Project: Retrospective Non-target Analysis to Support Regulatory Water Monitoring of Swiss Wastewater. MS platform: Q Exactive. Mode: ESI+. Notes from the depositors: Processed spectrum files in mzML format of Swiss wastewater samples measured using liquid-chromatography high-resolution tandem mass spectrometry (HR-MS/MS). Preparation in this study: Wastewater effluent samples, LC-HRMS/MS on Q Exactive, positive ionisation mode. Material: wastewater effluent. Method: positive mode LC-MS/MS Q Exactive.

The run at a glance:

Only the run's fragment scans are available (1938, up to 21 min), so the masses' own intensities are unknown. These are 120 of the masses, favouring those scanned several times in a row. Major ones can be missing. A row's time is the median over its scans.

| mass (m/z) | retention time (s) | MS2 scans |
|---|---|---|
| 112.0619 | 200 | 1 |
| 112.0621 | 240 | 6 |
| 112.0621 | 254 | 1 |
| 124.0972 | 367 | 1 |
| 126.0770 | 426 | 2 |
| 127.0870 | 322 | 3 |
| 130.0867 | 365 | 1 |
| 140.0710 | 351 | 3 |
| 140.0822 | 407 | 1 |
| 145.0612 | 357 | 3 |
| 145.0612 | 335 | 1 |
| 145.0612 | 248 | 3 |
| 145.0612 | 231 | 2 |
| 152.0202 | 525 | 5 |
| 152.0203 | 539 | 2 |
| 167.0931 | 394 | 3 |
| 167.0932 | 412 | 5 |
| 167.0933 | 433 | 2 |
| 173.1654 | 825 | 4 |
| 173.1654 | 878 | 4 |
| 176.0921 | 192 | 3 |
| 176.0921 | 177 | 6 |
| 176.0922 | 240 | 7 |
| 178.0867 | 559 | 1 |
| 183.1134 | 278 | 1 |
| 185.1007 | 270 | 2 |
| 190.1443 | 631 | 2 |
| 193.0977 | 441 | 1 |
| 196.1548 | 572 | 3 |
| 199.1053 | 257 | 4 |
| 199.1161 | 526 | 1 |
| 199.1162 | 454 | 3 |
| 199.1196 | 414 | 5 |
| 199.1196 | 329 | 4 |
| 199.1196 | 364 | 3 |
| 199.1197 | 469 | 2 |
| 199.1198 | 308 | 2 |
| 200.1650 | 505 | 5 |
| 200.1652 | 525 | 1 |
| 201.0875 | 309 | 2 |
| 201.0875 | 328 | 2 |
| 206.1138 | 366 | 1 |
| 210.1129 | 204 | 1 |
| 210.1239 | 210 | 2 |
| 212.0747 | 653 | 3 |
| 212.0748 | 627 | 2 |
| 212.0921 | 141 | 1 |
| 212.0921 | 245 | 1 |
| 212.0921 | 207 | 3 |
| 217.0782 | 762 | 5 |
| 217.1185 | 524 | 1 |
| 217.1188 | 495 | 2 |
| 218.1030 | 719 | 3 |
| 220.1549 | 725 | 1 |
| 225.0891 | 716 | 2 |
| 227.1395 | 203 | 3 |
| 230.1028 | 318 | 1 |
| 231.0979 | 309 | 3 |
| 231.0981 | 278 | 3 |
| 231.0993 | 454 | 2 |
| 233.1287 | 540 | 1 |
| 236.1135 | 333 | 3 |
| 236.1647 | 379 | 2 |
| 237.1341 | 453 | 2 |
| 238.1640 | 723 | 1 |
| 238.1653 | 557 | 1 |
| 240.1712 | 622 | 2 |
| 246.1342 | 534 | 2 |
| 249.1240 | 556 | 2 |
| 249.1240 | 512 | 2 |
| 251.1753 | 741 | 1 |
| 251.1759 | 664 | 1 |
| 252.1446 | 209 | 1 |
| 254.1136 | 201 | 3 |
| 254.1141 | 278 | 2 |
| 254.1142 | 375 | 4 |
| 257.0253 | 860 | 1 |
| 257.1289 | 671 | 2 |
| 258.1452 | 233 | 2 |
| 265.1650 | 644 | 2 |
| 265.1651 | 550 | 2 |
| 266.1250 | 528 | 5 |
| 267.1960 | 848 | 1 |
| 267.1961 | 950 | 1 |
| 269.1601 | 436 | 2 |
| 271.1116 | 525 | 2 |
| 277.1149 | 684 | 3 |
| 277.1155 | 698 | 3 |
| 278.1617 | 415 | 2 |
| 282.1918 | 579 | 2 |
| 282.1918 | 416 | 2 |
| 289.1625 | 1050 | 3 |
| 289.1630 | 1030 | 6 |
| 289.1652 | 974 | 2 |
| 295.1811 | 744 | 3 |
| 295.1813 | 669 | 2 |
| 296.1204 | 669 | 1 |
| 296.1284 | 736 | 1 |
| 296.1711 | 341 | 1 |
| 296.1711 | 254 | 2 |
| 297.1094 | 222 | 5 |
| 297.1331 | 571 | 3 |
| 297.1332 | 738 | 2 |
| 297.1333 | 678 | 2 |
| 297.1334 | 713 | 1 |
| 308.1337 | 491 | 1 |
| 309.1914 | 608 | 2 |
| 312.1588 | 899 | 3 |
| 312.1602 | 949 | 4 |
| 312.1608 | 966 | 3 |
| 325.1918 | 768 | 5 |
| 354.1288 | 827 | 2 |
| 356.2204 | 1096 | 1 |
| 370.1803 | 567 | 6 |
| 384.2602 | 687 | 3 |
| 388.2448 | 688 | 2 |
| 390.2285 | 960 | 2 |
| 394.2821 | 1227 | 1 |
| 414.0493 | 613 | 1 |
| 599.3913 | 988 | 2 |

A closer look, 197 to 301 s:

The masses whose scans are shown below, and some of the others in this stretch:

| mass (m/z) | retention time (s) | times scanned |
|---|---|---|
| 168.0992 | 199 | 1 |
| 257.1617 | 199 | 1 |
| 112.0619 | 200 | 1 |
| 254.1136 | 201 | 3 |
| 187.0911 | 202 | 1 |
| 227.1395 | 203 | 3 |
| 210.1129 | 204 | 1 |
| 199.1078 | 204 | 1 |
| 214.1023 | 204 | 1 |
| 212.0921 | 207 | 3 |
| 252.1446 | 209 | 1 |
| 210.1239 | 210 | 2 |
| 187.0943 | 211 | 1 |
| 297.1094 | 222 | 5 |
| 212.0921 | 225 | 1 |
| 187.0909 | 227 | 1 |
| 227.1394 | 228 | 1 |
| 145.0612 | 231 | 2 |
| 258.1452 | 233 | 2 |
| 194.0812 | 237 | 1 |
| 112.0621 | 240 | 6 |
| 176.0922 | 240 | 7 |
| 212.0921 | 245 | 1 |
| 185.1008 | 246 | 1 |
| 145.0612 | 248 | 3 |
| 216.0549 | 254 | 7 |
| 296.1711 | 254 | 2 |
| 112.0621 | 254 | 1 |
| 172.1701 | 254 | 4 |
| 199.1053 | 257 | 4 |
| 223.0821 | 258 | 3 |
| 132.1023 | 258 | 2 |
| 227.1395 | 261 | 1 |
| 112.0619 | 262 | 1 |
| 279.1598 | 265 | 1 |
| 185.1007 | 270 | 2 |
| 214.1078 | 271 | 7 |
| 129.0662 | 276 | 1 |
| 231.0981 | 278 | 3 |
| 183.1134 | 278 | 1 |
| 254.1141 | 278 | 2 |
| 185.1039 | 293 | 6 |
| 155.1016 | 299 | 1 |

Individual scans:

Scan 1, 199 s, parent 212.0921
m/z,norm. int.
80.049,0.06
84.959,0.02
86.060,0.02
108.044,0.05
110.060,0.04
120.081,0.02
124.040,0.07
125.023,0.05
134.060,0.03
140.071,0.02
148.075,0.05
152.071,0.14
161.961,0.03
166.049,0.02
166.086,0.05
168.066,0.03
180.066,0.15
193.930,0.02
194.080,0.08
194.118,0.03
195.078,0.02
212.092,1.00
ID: Ion formula C10H14NO4+; adduct and structure open. Confidence 0.96.
Peak assignments: 80.049 C5H6N+ | 86.060 C4H8NO+ | 108.044 C6H6NO+ | 110.060 C6H8NO+ | 120.081 C8H10N+ (C2H4O4 lost) | 124.040 C6H6NO2+ (C4H8O2 lost) | 125.023 C6H5O3+ (C4H9NO lost) | 134.060 C8H8NO+ (C2H6O3 lost) | 140.071 C7H10NO2+ (C3H4O2 lost) | 148.075 C9H10NO+ (CH2O2 + H2O lost) | 152.071 C8H10NO2+ (C2H4O2 lost) | 166.086 C9H12NO2+ (CH2O2 lost) | 168.066 C8H10NO3+ (C2H4O lost) | 180.066 C9H10NO3+ (CH4O lost) | 212.092 C10H14NO4+ (precursor)

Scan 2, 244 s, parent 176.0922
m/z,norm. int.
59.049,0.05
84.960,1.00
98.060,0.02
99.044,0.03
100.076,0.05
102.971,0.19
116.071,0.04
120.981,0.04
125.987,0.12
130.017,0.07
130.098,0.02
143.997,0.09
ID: Best ion formula, uncertain: C7H14NO4+. Some main peaks are unassigned, so the spectrum may be mixed.

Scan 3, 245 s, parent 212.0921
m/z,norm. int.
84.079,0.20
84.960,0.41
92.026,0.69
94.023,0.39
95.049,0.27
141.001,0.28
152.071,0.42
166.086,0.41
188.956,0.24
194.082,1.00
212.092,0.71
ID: Best ion formula, uncertain: C10H14NO4+. Confidence 0.71.
Peak assignments: 92.026 C6H4O+• | 95.049 C6H7O+ | 152.071 C8H10NO2+ (C2H4O2 lost) | 166.086 C9H12NO2+ (CH2O2 lost) | 194.082 C10H12NO3+ (H2O lost) | 212.092 C10H14NO4+ (precursor)

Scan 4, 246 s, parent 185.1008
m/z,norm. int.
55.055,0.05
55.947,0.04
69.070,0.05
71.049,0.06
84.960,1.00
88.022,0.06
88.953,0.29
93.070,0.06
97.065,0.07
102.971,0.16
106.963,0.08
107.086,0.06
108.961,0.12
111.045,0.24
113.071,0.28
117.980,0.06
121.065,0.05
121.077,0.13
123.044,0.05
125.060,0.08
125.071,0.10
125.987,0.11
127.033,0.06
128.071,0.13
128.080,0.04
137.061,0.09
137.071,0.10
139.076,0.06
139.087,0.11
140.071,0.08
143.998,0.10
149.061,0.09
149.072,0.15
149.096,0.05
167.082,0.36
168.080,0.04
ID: Fragments with one fitting formula: 107.086 C8H11+, 97.065 C6H9O+, 93.070 C7H9+, 71.049 C4H7O+, 69.070 C5H9+. No formula scored well. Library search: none.

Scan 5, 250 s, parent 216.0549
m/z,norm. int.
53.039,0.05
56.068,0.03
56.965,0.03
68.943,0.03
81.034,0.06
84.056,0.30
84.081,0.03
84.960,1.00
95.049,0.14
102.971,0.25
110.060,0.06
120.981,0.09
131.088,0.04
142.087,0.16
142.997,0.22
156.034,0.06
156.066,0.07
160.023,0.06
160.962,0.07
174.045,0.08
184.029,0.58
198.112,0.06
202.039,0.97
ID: Reads as calcium adduct ion (CaC7H14NO4+). Confidence 0.68.

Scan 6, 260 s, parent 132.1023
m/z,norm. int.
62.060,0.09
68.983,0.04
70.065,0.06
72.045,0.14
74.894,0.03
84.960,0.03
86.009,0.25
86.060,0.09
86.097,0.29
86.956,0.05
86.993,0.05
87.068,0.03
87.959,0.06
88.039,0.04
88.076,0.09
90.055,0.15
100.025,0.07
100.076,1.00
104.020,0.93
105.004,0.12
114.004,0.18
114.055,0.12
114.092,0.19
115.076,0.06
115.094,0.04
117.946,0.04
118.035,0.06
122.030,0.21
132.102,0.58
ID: Ion C6H14NO2+, likely [M+H]+ of C6H13NO2; structure open.

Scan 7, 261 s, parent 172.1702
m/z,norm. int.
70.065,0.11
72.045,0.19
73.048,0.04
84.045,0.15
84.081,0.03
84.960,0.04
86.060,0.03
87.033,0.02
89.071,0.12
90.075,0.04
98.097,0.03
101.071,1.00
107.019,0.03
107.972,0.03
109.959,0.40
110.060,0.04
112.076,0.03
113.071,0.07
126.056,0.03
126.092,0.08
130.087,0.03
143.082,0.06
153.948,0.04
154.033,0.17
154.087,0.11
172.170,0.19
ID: Best ion formula, uncertain: C10H22NO+. This scan alone may not settle the call.

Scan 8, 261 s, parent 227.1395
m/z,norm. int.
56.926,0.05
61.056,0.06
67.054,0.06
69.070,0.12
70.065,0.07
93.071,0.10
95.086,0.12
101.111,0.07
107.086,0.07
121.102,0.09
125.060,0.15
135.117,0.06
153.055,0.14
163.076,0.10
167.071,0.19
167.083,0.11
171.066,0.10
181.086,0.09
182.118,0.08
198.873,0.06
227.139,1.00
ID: Ion C11H19N2O3+, likely [M+H]+ of C11H18N2O3; structure open. Confidence 0.71.
Peak assignments: 67.054 C5H7+ | 69.070 C5H9+ | 70.065 C4H8N+ | 93.071 C7H9+ | 95.086 C7H11+ | 107.086 C8H11+ | 121.102 C9H13+ | 125.060 C7H9O2+ | 135.117 C10H15+ (CH4N2O3 lost) | 153.055 C8H9O3+ (C3H10N2 lost) | 163.076 C10H11O2+ | 167.071 C9H11O3+ (C2H8N2 lost) | 167.083 C8H11N2O2+ (C3H8O lost) | 181.086 C10H13O3+ (CH6N2 lost) | 182.118 C10H16NO2+ (CH3NO lost) | 227.139 C11H19N2O3+ (precursor)
Ranked candidates for C11H18N2O3 [M+H]+: Amobarbital, CCC1(CCC(C)C)C(=O)N=C(O)NC1=O (39%) | pentobarbital, CCCC(C)C1(CC)C(=O)NC(=O)NC1=O (6%) | not listed (55%)

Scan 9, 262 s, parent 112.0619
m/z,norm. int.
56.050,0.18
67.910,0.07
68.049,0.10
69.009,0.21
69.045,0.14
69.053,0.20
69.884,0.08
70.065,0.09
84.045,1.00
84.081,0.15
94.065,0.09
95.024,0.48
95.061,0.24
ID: Ion C3H6N5+, likely [M+H]+ of C3H5N5; structure open.

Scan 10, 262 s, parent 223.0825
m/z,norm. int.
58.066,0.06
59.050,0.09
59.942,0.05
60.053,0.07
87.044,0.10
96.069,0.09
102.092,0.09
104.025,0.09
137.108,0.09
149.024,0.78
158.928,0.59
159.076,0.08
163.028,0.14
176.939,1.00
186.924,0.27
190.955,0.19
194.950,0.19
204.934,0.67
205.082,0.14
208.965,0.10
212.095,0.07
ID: Reads as inorganic or metal-containing ion. Confidence 0.80.

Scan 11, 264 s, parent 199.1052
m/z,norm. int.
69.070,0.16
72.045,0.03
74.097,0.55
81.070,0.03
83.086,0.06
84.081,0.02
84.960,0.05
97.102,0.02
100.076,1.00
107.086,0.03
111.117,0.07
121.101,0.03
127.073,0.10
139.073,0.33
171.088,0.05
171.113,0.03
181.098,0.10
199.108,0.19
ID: Fragments with one fitting formula: 171.088 C6H11N4O2+, 100.076 C5H10NO+, 74.097 C4H12N+, 69.070 C5H9+. No formula scored well. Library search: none.

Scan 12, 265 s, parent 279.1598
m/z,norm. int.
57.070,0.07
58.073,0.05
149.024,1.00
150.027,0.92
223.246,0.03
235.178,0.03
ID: [M+H]+ of C16H22O4; a weak lead is Dibutyl phthalate, CCCCOC(=O)c1ccccc1C(=O)OCCCC or something close to it. Confidence 0.54. Likely class: Benzene and substituted derivatives.
Peak assignments: 57.070 C4H9+ | 149.024 C8H5O3+
Ranked candidates for C16H22O4 [M+H]+: Dibutyl phthalate, CCCCOC(=O)c1ccccc1C(=O)OCCCC (29%) | Diisobutyl phthalate, CC(C)COC(=O)c1ccccc1C(=O)OCC(C)C (8%) | Octyl hydrogen phthalate, CCCCCCCCOC(=O)c1ccccc1C(=O)O (4%) | not listed (59%)

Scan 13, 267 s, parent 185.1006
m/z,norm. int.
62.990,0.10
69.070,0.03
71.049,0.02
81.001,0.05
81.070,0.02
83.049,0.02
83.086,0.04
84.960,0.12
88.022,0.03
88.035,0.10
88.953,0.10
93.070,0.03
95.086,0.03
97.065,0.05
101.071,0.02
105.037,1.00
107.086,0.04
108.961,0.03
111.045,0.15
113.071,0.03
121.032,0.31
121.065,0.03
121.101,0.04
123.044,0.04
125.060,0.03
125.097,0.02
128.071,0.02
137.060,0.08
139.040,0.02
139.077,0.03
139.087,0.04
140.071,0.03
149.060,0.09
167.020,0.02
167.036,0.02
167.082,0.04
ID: No formula scored well. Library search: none.

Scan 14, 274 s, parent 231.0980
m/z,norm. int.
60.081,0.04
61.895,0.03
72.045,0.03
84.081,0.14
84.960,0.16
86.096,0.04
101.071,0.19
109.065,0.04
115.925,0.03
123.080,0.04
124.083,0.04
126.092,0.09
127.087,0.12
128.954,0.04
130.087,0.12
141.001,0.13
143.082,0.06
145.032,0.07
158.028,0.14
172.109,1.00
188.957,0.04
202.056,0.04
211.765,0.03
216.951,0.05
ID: Ion formula C9H15N2O5+; adduct and structure open. This scan alone may not settle the call. Some main peaks are unassigned, so the spectrum may be mixed.

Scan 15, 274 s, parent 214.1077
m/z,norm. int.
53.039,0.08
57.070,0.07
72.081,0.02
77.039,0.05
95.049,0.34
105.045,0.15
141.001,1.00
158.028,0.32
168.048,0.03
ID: Fragments with one fitting formula: 105.045 C6H5N2+, 95.049 C6H7O+, 77.039 C6H5+, 57.070 C4H9+, 53.039 C4H5+. No formula scored well. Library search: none.

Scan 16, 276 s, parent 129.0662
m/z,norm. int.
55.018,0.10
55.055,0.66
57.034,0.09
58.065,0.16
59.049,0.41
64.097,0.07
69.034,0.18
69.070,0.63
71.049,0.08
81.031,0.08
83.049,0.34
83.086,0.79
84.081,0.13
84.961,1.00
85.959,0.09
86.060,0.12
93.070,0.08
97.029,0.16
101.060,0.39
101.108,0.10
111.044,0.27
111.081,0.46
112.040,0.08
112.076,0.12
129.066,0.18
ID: Ion formula C5H9N2O2+; adduct and structure open.

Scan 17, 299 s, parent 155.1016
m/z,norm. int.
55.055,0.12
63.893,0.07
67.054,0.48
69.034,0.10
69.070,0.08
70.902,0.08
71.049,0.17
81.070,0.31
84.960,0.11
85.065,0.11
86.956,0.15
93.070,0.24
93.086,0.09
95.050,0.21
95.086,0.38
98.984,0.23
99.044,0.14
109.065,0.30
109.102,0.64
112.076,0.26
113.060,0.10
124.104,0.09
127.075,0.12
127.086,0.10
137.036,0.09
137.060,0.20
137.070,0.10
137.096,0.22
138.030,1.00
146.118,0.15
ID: No formula scored well. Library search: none.

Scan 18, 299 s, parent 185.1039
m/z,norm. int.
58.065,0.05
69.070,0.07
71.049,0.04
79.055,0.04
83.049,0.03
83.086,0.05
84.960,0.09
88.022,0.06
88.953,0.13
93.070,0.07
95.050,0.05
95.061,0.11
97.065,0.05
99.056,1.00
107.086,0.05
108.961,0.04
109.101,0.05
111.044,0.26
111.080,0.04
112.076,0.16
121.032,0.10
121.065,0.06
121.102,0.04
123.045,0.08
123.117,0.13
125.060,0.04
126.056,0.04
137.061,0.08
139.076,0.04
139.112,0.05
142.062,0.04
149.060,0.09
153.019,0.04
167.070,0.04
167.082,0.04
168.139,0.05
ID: Ion formula C7H13N4O2+; adduct and structure open. Confidence 0.91.
Peak assignments: 58.065 C3H8N+ | 69.070 C5H9+ | 95.061 C5H7N2+ (C2H6N2O2 lost) | 99.056 C4H7N2O+ (C3H6N2O lost) | 112.076 C6H10NO+ (CH3N3O lost) | 126.056 C6H8NO2+ (CH5N3 lost)

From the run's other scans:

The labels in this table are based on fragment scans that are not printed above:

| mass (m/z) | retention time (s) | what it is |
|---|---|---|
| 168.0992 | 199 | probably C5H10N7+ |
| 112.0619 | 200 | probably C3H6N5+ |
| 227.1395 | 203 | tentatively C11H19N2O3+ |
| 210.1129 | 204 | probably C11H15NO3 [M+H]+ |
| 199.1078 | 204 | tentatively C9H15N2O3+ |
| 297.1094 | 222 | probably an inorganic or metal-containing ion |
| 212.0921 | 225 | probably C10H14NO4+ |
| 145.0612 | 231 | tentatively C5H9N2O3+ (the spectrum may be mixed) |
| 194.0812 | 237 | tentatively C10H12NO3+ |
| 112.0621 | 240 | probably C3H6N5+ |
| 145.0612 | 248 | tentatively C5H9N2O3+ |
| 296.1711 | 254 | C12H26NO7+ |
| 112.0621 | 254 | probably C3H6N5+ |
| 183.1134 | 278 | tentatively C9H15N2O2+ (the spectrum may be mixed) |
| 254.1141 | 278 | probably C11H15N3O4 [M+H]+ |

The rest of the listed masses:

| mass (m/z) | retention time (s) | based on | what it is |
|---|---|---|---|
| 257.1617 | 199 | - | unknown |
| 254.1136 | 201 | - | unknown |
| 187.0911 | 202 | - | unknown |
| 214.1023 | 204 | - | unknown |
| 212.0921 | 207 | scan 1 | C10H14NO4+ |
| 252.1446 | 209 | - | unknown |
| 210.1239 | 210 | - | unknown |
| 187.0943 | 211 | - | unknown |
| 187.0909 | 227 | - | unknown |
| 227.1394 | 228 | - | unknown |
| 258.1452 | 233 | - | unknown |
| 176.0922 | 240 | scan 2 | tentatively C7H14NO4+ (the spectrum may be mixed) |
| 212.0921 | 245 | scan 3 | tentatively C10H14NO4+ |
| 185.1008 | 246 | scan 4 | unknown |
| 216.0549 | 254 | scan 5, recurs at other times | probably a calcium adduct ion (perhaps background, or a peak's tail) |
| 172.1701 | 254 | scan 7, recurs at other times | tentatively C10H22NO+ (perhaps background, or a peak's tail) |
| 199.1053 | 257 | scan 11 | unknown |
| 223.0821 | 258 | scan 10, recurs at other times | probably an inorganic or metal-containing ion (perhaps background, or a peak's tail) |
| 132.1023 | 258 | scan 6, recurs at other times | probably C6H13NO2 [M+H]+ (perhaps background, or a peak's tail) |
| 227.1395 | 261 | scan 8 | probably C11H18N2O3 [M+H]+ |
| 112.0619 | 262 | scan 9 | probably C3H5N5 [M+H]+ |
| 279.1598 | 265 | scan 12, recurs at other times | tentatively Dibutyl phthalate or an isomer, C16H22O4 [M+H]+, usually a lab contaminant (perhaps background, or a peak's tail) |
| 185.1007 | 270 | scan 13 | unknown |
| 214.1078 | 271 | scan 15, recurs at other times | unknown (perhaps background, or a peak's tail) |
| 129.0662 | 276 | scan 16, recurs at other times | probably C5H9N2O2+ (perhaps background, or a peak's tail) |
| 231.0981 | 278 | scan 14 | probably C9H15N2O5+ (the spectrum may be mixed) |
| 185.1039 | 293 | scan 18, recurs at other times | C7H13N4O2+ (perhaps background, or a peak's tail) |
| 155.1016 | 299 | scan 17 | unknown |